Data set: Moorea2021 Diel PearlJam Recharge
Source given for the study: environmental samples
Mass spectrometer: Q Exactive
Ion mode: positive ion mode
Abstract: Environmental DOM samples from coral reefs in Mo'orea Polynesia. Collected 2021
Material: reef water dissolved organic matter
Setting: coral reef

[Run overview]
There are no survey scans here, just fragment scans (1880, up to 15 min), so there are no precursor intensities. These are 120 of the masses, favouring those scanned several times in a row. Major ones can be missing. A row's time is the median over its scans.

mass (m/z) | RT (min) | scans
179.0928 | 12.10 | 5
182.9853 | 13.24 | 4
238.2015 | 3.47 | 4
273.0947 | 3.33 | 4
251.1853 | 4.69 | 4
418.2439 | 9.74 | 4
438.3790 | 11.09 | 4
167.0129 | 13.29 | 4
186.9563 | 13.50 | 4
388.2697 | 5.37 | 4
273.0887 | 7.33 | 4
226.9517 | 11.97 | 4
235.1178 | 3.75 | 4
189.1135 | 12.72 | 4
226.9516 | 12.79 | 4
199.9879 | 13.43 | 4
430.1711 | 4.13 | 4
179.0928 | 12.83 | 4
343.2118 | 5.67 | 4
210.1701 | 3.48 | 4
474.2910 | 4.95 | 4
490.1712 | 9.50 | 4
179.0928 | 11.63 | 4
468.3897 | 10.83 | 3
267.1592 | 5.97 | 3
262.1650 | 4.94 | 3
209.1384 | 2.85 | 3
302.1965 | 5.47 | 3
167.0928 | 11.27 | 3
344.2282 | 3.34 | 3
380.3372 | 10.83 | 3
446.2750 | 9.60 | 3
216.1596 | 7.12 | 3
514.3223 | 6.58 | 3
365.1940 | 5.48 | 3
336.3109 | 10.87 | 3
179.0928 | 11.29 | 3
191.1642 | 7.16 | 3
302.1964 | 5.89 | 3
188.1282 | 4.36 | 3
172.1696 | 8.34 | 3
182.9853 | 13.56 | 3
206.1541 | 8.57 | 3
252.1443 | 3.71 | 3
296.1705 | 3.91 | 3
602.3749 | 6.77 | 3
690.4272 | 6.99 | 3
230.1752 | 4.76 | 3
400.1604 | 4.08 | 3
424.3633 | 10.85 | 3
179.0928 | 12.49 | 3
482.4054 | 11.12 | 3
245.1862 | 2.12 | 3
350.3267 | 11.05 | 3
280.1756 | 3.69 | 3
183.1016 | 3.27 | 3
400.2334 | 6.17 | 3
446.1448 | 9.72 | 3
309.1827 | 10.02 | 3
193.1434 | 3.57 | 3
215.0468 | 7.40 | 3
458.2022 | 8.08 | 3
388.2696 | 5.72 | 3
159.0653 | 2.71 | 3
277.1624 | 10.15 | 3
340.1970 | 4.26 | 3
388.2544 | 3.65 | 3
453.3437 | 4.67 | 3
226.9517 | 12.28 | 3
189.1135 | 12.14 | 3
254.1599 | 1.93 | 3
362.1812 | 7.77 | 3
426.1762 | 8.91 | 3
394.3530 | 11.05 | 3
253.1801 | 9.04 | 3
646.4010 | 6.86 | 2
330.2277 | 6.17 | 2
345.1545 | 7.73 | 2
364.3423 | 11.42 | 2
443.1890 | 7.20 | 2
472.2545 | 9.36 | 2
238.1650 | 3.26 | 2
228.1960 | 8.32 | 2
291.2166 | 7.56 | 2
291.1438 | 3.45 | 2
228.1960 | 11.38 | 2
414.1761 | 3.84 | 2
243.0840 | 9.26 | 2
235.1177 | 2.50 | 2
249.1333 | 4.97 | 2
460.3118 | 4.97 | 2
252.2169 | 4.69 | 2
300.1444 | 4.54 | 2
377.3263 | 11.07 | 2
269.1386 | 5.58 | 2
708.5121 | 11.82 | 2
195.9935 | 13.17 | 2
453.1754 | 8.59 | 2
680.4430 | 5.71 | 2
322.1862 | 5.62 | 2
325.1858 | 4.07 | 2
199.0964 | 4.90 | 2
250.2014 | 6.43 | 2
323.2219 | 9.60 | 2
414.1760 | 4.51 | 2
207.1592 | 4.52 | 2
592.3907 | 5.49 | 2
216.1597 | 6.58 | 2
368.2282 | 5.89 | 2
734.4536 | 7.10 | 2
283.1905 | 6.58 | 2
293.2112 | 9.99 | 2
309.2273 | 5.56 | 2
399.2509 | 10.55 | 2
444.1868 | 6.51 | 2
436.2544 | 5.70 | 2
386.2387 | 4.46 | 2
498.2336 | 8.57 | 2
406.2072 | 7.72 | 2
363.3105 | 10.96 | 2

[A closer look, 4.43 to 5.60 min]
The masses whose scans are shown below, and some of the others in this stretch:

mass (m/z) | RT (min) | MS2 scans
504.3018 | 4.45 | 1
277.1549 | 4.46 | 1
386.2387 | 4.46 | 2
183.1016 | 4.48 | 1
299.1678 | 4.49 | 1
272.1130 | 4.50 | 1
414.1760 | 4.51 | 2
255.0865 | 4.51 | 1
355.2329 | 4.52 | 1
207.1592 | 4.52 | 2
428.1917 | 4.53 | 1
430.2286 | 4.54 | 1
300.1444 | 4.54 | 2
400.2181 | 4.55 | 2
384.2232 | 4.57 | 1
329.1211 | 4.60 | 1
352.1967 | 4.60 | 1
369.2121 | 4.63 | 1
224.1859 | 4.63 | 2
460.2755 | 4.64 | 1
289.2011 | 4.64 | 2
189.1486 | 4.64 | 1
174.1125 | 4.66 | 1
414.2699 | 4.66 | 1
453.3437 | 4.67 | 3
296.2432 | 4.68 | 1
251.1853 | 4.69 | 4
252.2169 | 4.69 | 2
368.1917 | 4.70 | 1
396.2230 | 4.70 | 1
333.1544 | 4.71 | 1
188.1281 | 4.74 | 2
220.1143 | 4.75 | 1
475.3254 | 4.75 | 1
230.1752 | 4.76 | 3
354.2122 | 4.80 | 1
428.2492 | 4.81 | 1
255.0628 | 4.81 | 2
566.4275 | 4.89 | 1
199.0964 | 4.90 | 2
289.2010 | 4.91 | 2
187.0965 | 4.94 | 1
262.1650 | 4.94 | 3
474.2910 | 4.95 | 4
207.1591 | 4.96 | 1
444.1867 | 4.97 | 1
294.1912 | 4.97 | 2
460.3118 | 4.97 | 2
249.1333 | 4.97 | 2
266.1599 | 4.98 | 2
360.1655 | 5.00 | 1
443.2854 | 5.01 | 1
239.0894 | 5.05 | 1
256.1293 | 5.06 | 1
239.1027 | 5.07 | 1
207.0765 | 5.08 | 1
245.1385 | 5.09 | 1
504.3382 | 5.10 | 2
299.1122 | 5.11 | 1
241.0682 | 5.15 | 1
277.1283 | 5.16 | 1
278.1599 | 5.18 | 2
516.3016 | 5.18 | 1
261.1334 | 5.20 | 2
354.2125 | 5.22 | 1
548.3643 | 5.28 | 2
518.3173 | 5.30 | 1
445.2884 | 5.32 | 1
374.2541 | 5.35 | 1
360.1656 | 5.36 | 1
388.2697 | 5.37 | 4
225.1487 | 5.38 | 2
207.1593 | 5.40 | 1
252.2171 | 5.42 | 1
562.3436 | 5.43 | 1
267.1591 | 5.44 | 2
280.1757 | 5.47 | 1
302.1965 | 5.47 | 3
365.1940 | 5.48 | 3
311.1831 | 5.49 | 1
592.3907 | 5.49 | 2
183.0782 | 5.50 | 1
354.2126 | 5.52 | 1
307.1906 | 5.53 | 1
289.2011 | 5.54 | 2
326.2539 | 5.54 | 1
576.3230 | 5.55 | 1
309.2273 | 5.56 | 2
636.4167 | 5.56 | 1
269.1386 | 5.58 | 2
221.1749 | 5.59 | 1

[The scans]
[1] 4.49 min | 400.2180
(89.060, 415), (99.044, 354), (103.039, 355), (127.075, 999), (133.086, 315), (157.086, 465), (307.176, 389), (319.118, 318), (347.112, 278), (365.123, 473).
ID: C16H34NO10+; most likely C16H30O10 as [M+NH4]+. No structure assigned.

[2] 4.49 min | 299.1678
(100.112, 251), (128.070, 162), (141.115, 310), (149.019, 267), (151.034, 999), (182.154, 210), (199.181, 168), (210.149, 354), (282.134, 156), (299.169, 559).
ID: Ion formula probably C16H27O3S+. A better scan would help confirm this. Much of the strong signal is not assigned to this ion.

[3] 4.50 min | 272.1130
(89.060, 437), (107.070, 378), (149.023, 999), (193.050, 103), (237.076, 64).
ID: [M+NH4]+ of C12H14O6; best candidate, uncertain: 2-[2-(2-hydroxyethoxy)ethoxycarbonyl]benzoic acid, O=C(O)c1ccccc1C(=O)OCCOCCO. Class: Benzene and substituted derivatives.
Chance of each structure for C12H14O6 [M+NH4]+: 0.65 2-[2-(2-hydroxyethoxy)ethoxycarbonyl]benzoic acid, O=C(O)c1ccccc1C(=O)OCCOCCO; 0.35 other

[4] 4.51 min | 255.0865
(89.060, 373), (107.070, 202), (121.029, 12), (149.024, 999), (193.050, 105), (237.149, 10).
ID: Appears at about the same time as scan 3, and together they fit one molecule, C12H14O6, as [M+NH4]+ there and [M+H]+ here. [M+H]+ of C12H14O6; best candidate, uncertain: 2-[2-(2-hydroxyethoxy)ethoxycarbonyl]benzoic acid, O=C(O)c1ccccc1C(=O)OCCOCCO. Class: Benzene and substituted derivatives.
Chance of each structure for C12H14O6 [M+H]+: 0.57 2-[2-(2-hydroxyethoxy)ethoxycarbonyl]benzoic acid, O=C(O)c1ccccc1C(=O)OCCOCCO; 0.05 bis(2-hydroxyethyl) benzene-1,2-dicarboxylate, O=C(OCCO)c1ccccc1C(=O)OCCO; 0.38 other

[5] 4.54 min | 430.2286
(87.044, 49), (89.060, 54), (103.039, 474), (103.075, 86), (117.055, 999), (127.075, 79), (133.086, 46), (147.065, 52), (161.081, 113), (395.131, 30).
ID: [M+NH4]+ of C17H32O11, probably COC(=O)COCCOCCOCCOCCOCCOCCOCC(=O)O.
Chance of each structure for C17H32O11 [M+NH4]+: 0.73 COC(=O)COCCOCCOCCOCCOCCOCCOCC(=O)O; 0.27 other

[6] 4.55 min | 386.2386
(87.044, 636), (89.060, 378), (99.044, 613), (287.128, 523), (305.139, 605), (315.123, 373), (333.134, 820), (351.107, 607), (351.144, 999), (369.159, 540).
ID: C16H36NO9+; most likely C16H32O9 as [M+NH4]+. No structure assigned. Much of the strong signal is not assigned to this ion.

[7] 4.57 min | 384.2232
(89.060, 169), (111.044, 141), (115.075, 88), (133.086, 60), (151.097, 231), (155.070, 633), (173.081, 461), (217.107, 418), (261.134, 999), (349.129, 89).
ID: Assigned product ions: 173.081 C8H13O4+, 155.070 C8H11O3+. C16H34NO9+; most likely C16H30O9 as [M+NH4]+. No structure assigned.

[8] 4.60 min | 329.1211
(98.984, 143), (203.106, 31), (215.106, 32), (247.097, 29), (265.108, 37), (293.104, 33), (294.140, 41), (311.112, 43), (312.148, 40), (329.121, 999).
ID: C13H22NaO8+; most likely C13H22O8 as [M+Na]+. No structure assigned. Another ion of the same compound would help confirm this.

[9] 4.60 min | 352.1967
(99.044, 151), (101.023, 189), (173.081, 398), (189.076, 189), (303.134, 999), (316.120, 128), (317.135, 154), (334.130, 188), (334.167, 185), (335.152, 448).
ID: Ion formula probably C15H30NO8+. The call may need more than this one scan. Much of the strong signal is not assigned to this ion.

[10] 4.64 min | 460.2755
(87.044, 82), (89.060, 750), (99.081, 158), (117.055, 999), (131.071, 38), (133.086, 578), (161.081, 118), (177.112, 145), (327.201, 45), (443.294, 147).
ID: Assigned product ions: 133.086 C6H13O3+, 117.055 C5H9O3+, 89.060 C4H9O2+. [M+NH4]+ of C19H38O11, probably COC(=O)COCCOCCOCCOCCOCCOCCOCCOCCO.
Chance of each structure for C19H38O11 [M+NH4]+: 0.72 COC(=O)COCCOCCOCCOCCOCCOCCOCCOCCO; 0.05 O=C(O)CCOCCOCCOCCOCCOCCOCCOCCOCCO; 0.23 other

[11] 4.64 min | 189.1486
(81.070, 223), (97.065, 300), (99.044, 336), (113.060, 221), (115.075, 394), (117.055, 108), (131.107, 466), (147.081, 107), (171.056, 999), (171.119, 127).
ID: Low-mass fragments fit 131.107 C7H15O2+, 117.055 C5H9O3+, 115.075 C6H11O2+.

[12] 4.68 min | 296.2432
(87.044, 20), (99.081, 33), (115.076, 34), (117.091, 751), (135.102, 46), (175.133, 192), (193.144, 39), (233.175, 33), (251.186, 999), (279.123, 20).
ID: [M+NH4]+ of C14H30O5; best candidate, uncertain: CCOCC(C)OCC(C)OCC(C)OCC(C)O. Class: Organooxygen compounds.
Chance of each structure for C14H30O5 [M+NH4]+: 0.62 CCOCC(C)OCC(C)OCC(C)OCC(C)O; 0.06 2-[2-[2-(2-ethoxypropoxy)propoxy]propoxy]propan-1-ol, CCOC(C)COC(C)COC(C)COC(C)CO; 0.32 other

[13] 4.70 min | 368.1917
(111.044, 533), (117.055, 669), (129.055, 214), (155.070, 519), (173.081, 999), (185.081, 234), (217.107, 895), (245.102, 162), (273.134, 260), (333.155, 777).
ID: Assigned ions: 333.155 C15H25O8+, 217.107 C10H17O5+, 173.081 C8H13O4+, 155.070 C8H11O3+, 117.055 C5H9O3+, 111.044 C6H7O2+. C15H30NO9+; most likely C15H26O9 as [M+NH4]+. No structure assigned. Class: Glycerolipids.

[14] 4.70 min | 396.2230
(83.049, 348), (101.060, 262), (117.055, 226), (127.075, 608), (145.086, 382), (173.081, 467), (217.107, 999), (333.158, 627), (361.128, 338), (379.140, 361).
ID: C17H34NO9+; most likely C17H30O9 as [M+NH4]+. No structure assigned.

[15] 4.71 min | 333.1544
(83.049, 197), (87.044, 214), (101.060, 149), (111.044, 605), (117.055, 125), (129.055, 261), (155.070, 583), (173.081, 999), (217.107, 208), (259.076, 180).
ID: Elutes with scan 13, and the two masses fit one molecule, C15H26O9, as [M+NH4]+ there and [M+H-H2O]+ here. The ion is then C15H25O8+.

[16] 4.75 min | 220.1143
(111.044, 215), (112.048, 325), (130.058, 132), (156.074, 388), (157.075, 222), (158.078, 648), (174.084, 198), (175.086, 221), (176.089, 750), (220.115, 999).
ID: No annotation.

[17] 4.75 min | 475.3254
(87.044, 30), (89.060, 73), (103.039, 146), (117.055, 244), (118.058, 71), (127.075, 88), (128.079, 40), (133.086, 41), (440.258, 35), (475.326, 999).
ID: Candidate ion formulas, none certain: C25H47O8+, score 0.11. Low-mass fragments fit 133.086 C6H13O3+, 127.075 C7H11O2+, 117.055 C5H9O3+, 103.039 C4H7O3+, 89.060 C4H9O2+. Commonly read as 133.086 (polyethylene glycol unit), 89.060 (polyethylene glycol unit), though other structures fit.

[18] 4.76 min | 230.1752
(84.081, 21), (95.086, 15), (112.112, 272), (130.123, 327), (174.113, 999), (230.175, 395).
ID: [M+H]+ of C12H23NO3, probably Icaridin, CCC(C)OC(=O)N1CCCCC1CCO.
Chance of each structure for C12H23NO3 [M+H]+: 0.81 Icaridin, CCC(C)OC(=O)N1CCCCC1CCO; 0.19 other

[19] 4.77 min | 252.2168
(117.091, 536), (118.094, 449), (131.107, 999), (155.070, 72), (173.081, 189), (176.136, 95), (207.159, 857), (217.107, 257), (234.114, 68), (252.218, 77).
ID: Assigned ions: 207.159 C10H23O4+, 131.107 C7H15O2+. C12H30NO4+; most likely C12H26O4 as [M+NH4]+. No structure assigned.

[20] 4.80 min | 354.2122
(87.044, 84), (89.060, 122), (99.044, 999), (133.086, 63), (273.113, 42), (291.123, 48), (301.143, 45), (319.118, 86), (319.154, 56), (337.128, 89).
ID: Assigned product ions: 99.044 C5H7O2+, 89.060 C4H9O2+, 87.044 C4H7O2+. Tentatively C=CC(=O)OCCOCCOCCOCCOCCOCCO or a related isomer (C15H28O8, [M+NH4]+).
Chance of each structure for C15H28O8 [M+NH4]+: 0.23 C=CC(=O)OCCOCCOCCOCCOCCOCCO; 0.77 other

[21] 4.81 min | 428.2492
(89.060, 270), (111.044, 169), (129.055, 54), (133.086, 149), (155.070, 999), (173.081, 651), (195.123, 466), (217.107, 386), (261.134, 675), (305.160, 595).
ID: Tentatively O=C(O)CCCCC(=O)OCCOCCOCCOCCOCCOCCO or a related isomer (C18H34O10, [M+NH4]+).
Chance of each structure for C18H34O10 [M+NH4]+: 0.38 O=C(O)CCCCC(=O)OCCOCCOCCOCCOCCOCCO; 0.62 other

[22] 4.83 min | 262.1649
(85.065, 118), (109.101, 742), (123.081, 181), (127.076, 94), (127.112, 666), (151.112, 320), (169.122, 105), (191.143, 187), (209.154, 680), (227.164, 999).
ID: Ion formula probably C12H24NO5+. A better scan would help confirm this.

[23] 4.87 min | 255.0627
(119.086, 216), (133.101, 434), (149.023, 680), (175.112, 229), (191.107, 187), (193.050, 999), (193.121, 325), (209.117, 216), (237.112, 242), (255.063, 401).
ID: Ion formula probably C10H16KO5+. Another ion of the same compound would help confirm this.

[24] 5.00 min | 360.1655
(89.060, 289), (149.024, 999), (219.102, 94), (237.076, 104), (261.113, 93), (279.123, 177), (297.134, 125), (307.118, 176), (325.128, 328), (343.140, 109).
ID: C16H26NO8+; most likely C16H22O8 as [M+NH4]+. No structure assigned. Class: Benzene and substituted derivatives.
Chance of each structure for C16H22O8 [M+NH4]+: 0.16 bis[2-(2-hydroxyethoxy)ethyl] benzene-1,2-dicarboxylate, O=C(OCCOCCO)c1ccccc1C(=O)OCCOCCO; 0.84 other

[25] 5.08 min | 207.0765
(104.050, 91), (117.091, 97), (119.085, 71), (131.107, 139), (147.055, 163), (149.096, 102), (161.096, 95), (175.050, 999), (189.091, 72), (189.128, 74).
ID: Ion formula C10H11N2O3+; adduct and structure open. Possibly formed in the source.

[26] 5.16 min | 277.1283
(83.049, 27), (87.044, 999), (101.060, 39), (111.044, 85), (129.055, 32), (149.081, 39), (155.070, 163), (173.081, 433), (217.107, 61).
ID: Assigned ions: 173.081 C8H13O4+, 155.070 C8H11O3+, 87.044 C4H7O2+. C12H21O7+; most likely C12H20O7 as [M+H]+. No structure assigned. Class: Carboxylic acids and derivatives.
Chance of each structure for C12H20O7 [M+H]+: 0.19 6-[2-(2-acetyloxyethoxy)ethoxy]-6-oxohexanoic acid, CC(=O)OCCOCCOC(=O)CCCCC(=O)O (in silico); 0.81 other

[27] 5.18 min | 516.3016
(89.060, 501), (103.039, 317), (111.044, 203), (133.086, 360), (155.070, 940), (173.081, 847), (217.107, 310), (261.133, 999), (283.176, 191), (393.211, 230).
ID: Fragment formulas: 261.133 C12H21O6+, 173.081 C8H13O4+, 155.070 C8H11O3+, 89.060 C4H9O2+. C22H46NO12+; most likely C22H42O12 as [M+NH4]+. No structure assigned.

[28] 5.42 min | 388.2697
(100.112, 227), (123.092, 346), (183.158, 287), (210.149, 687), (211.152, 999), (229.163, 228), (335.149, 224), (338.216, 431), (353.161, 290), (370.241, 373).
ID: Ion formula probably C20H38NO6+. A better scan would help confirm this. Much of the strong signal is not assigned to this ion.

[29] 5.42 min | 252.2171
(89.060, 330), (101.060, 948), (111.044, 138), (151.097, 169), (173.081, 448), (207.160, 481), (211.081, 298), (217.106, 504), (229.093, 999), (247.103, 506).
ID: C12H30NO4+; most likely C12H26O4 as [M+NH4]+. No structure assigned. Much of the strong signal is not assigned to this ion.

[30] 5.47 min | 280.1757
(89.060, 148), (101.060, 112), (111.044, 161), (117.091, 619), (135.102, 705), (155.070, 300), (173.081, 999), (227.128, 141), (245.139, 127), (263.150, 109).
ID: C12H26NO6+; most likely C12H22O6 as [M+NH4]+. No structure assigned.

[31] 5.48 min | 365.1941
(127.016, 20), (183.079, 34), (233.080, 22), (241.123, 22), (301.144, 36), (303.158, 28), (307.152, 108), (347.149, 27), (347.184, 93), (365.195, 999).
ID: C18H30NaO6+; most likely C18H30O6 as [M+Na]+. No structure assigned. A better scan would help confirm this.

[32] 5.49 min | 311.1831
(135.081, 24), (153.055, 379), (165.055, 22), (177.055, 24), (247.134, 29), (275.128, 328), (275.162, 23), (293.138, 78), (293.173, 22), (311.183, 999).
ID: Ion formula C15H28NaO5+; adduct and structure open. Another ion of the same compound would help confirm this.

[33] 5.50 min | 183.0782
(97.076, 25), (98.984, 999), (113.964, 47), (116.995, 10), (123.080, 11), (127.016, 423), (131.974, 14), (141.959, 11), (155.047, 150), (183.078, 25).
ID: Triethyl phosphate, CCOP(=O)(OCC)OCC; C6H15O4P, [M+H]+. No standard was run.
Chance of each structure for C6H15O4P [M+H]+: 0.98 Triethyl phosphate, CCOP(=O)(OCC)OCC; 0.02 other

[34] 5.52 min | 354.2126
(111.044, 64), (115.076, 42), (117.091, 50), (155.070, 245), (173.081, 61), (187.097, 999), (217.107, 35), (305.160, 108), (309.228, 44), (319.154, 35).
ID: Peaks explained: 305.160 C14H25O7+, 187.097 C9H15O4+, 155.070 C8H11O3+. C15H32NO8+; most likely C15H28O8 as [M+NH4]+. No structure assigned.
Chance of each structure for C15H28O8 [M+NH4]+: 0.07 COC(=O)CCCCC(=O)OCCOCCOCCOCCO (in silico); 0.04 O=C(O)CCCCCC(=O)OCCOCCOCCOCCO (in silico); 0.89 other

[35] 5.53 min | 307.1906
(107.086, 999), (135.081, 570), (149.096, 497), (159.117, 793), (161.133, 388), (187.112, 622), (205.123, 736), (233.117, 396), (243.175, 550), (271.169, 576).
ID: Assigned ions: 205.123 C13H17O2+, 159.117 C12H15+, 107.086 C8H11+. Ion formula C18H27O4+; adduct and structure open.

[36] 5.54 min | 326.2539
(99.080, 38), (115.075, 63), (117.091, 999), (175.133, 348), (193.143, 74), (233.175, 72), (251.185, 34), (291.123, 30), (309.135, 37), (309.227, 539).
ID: Tentatively PPG (5), CC(O)COC(C)COC(C)COC(C)COC(C)CO or a related isomer (C15H32O6, [M+NH4]+).
Chance of each structure for C15H32O6 [M+NH4]+: 0.33 PPG (5), CC(O)COC(C)COC(C)COC(C)COC(C)CO; 0.22 OCCCOCCCOCCCOCCCOCCCO; 0.06 CC(O)COCC(C)OCC(C)OCC(C)OCC(C)O (in silico); 0.04 CC(O)COC(C)COCC(C)OCC(C)OCC(C)O; 0.03 CC(O)COCC(C)OC(C)COCC(C)OC(C)CO; 0.32 other

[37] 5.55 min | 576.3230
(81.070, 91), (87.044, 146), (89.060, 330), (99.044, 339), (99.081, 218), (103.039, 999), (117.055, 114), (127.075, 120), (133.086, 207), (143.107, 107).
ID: Peaks explained: 133.086 C6H13O3+, 103.039 C4H7O3+, 99.081 C6H11O+, 99.044 C5H7O2+, 89.060 C4H9O2+, 87.044 C4H7O2+. C24H50NO14+; most likely C24H46O14 as [M+NH4]+. No structure assigned.

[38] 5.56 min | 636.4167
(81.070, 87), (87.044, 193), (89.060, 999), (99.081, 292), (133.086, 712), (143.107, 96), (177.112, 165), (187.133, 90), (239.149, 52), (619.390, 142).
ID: C28H62NO14+; most likely C28H58O14 as [M+NH4]+. No structure assigned.

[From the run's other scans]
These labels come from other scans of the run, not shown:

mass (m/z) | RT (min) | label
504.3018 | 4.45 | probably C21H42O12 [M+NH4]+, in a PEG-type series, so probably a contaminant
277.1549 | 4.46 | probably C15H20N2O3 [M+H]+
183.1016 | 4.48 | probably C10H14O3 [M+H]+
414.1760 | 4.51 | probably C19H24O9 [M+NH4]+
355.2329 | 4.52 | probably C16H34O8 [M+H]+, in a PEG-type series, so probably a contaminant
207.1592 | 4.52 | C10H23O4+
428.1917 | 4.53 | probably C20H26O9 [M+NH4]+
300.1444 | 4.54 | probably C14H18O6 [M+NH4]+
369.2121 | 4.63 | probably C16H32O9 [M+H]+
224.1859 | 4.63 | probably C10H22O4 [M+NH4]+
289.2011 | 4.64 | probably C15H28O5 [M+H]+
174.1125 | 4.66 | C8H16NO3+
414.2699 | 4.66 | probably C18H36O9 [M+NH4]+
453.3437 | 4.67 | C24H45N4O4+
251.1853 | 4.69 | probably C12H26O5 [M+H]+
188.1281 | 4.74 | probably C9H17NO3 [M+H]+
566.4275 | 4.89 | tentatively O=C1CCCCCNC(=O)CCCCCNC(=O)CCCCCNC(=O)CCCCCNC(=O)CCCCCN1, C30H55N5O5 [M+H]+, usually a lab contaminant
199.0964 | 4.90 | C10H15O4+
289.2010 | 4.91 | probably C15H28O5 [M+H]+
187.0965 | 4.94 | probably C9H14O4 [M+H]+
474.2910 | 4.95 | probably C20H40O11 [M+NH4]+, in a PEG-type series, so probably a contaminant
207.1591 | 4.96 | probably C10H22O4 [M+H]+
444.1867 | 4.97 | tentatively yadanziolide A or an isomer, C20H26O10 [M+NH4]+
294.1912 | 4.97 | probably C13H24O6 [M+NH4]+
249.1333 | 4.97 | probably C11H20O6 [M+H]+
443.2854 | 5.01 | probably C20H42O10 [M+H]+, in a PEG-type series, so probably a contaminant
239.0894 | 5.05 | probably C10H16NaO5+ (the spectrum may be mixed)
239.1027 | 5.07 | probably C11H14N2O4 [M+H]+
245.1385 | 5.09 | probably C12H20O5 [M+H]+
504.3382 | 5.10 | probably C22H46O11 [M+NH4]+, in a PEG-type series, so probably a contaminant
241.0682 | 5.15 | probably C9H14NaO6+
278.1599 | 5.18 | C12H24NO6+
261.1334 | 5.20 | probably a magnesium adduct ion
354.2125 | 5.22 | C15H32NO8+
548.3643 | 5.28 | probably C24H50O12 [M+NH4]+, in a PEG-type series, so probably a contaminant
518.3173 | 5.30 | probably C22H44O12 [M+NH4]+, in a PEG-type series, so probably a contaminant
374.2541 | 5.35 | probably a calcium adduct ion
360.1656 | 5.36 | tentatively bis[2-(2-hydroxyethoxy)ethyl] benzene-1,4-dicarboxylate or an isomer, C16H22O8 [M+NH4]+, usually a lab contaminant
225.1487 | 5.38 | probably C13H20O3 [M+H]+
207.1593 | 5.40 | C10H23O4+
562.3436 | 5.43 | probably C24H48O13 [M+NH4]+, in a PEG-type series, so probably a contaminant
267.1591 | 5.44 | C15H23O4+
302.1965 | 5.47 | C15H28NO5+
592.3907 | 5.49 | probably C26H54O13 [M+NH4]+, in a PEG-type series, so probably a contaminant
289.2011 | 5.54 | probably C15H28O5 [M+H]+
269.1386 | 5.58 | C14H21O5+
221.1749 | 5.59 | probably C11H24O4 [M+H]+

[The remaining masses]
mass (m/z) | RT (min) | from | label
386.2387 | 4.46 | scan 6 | probably C16H32O9 [M+NH4]+ (the spectrum may be mixed), in a PEG-type series, so probably a contaminant
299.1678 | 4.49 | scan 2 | tentatively C16H27O3S+ (the spectrum may be mixed)
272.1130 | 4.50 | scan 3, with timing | probably [M+NH4]+ of the molecule that gives 255.0865 (C12H14O6), usually a lab contaminant
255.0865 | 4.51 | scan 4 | tentatively 2-[2-(2-hydroxyethoxy)ethoxycarbonyl]benzoic acid, C12H14O6 [M+H]+, usually a lab contaminant
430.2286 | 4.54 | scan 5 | likely COC(=O)COCCOCCOCCOCCOCCOCCOCC(=O)O, C17H32O11 [M+NH4]+, usually a lab contaminant
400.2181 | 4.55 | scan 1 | probably C16H30O10 [M+NH4]+
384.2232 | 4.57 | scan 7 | probably C16H30O9 [M+NH4]+, in a PEG-type series, so probably a contaminant
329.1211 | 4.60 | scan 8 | probably C13H22O8 [M+Na]+
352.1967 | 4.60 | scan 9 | tentatively C15H30NO8+ (the spectrum may be mixed)
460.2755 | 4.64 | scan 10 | likely COC(=O)COCCOCCOCCOCCOCCOCCOCCOCCO, C19H38O11 [M+NH4]+, usually a lab contaminant
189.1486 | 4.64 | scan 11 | unknown
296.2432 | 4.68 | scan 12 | tentatively CCOCC(C)OCC(C)OCC(C)OCC(C)O, C14H30O5 [M+NH4]+, usually a lab contaminant
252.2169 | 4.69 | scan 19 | probably C12H26O4 [M+NH4]+
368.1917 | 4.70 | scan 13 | probably C15H26O9 [M+NH4]+
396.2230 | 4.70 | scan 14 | probably C17H30O9 [M+NH4]+
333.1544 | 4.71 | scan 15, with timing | probably [M+H-H2O]+ of the molecule that gives 368.1917 (C15H26O9)
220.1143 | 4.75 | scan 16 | unknown
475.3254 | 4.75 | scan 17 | unknown
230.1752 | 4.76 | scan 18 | likely Icaridin, C12H23NO3 [M+H]+
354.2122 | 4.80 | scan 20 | tentatively C=CC(=O)OCCOCCOCCOCCOCCOCCO or an isomer, C15H28O8 [M+NH4]+, usually a lab contaminant
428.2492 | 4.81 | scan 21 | tentatively O=C(O)CCCCC(=O)OCCOCCOCCOCCOCCOCCO or an isomer, C18H34O10 [M+NH4]+, usually a lab contaminant
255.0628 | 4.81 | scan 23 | tentatively C10H16KO5+
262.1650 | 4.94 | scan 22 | tentatively C12H24NO5+
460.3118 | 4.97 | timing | probably [M+NH4]+ of the molecule that gives 443.2854 (C20H42O10), in a PEG-type series, so probably a contaminant
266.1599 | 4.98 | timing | probably [M+NH4]+ of the molecule that gives 249.1333 (C11H20O6)
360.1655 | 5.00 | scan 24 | probably C16H22O8 [M+NH4]+
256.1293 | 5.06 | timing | probably [M+NH4]+ of the molecule that gives 239.1027 (C11H14N2O4)
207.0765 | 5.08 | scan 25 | C10H11N2O3+
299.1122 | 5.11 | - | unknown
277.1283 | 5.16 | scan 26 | probably C12H20O7 [M+H]+
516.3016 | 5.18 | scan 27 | probably C22H42O12 [M+NH4]+
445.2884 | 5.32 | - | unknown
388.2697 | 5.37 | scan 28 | tentatively C20H38NO6+ (the spectrum may be mixed)
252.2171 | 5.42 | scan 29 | probably C12H26O4 [M+NH4]+ (the spectrum may be mixed)
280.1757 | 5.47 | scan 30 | probably C12H22O6 [M+NH4]+, in a PEG-type series, so probably a contaminant
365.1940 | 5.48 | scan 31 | probably C18H30O6 [M+Na]+
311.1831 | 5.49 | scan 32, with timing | probably [M+Na]+ of the molecule that gives 289.2011 (C15H28O5)
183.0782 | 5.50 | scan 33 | Triethyl phosphate, C6H15O4P [M+H]+, usually a lab contaminant
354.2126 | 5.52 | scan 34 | probably C15H28O8 [M+NH4]+
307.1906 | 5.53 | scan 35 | C18H27O4+
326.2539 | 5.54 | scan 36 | tentatively PPG (5) or an isomer, C15H32O6 [M+NH4]+, usually a lab contaminant
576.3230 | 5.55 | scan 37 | probably C24H46O14 [M+NH4]+
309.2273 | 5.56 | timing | probably [M+H]+ of the molecule that gives 326.2539 (tentatively PPG (5) or an isomer), usually a lab contaminant
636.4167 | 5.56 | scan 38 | probably C28H58O14 [M+NH4]+, in a PEG-type series, so probably a contaminant

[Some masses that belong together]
- At 4.51 min, 2 masses probably come from one molecule, tentatively 2-[2-(2-hydroxyethoxy)ethoxycarbonyl]benzoic acid (C12H14O6), usually a lab contaminant: 255.0865 [M+H]+ and 272.1130 [M+NH4]+.
- At 4.70 min, 2 masses probably come from one molecule, C15H26O9: 368.1917 [M+NH4]+ and 333.1544 [M+H-H2O]+.
- At 4.97 min, 2 masses probably come from one molecule, C11H20O6: 249.1333 [M+H]+ and 266.1599 [M+NH4]+.
- At 5.01 min, 2 masses probably come from one molecule, C20H42O10, in a PEG-type series, so probably a contaminant: 443.2854 [M+H]+ and 460.3118 [M+NH4]+.
- At 5.07 min, 2 masses probably come from one molecule, C11H14N2O4: 239.1027 [M+H]+ and 256.1293 [M+NH4]+.
- At 5.54 min, 2 masses probably come from one molecule, C15H28O5: 289.2011 [M+H]+ and 311.1831 [M+Na]+.
- At 5.54 min, 2 masses probably come from one molecule, tentatively PPG (5) or an isomer (C15H32O6), usually a lab contaminant: 326.2539 [M+NH4]+ and 309.2273 [M+H]+.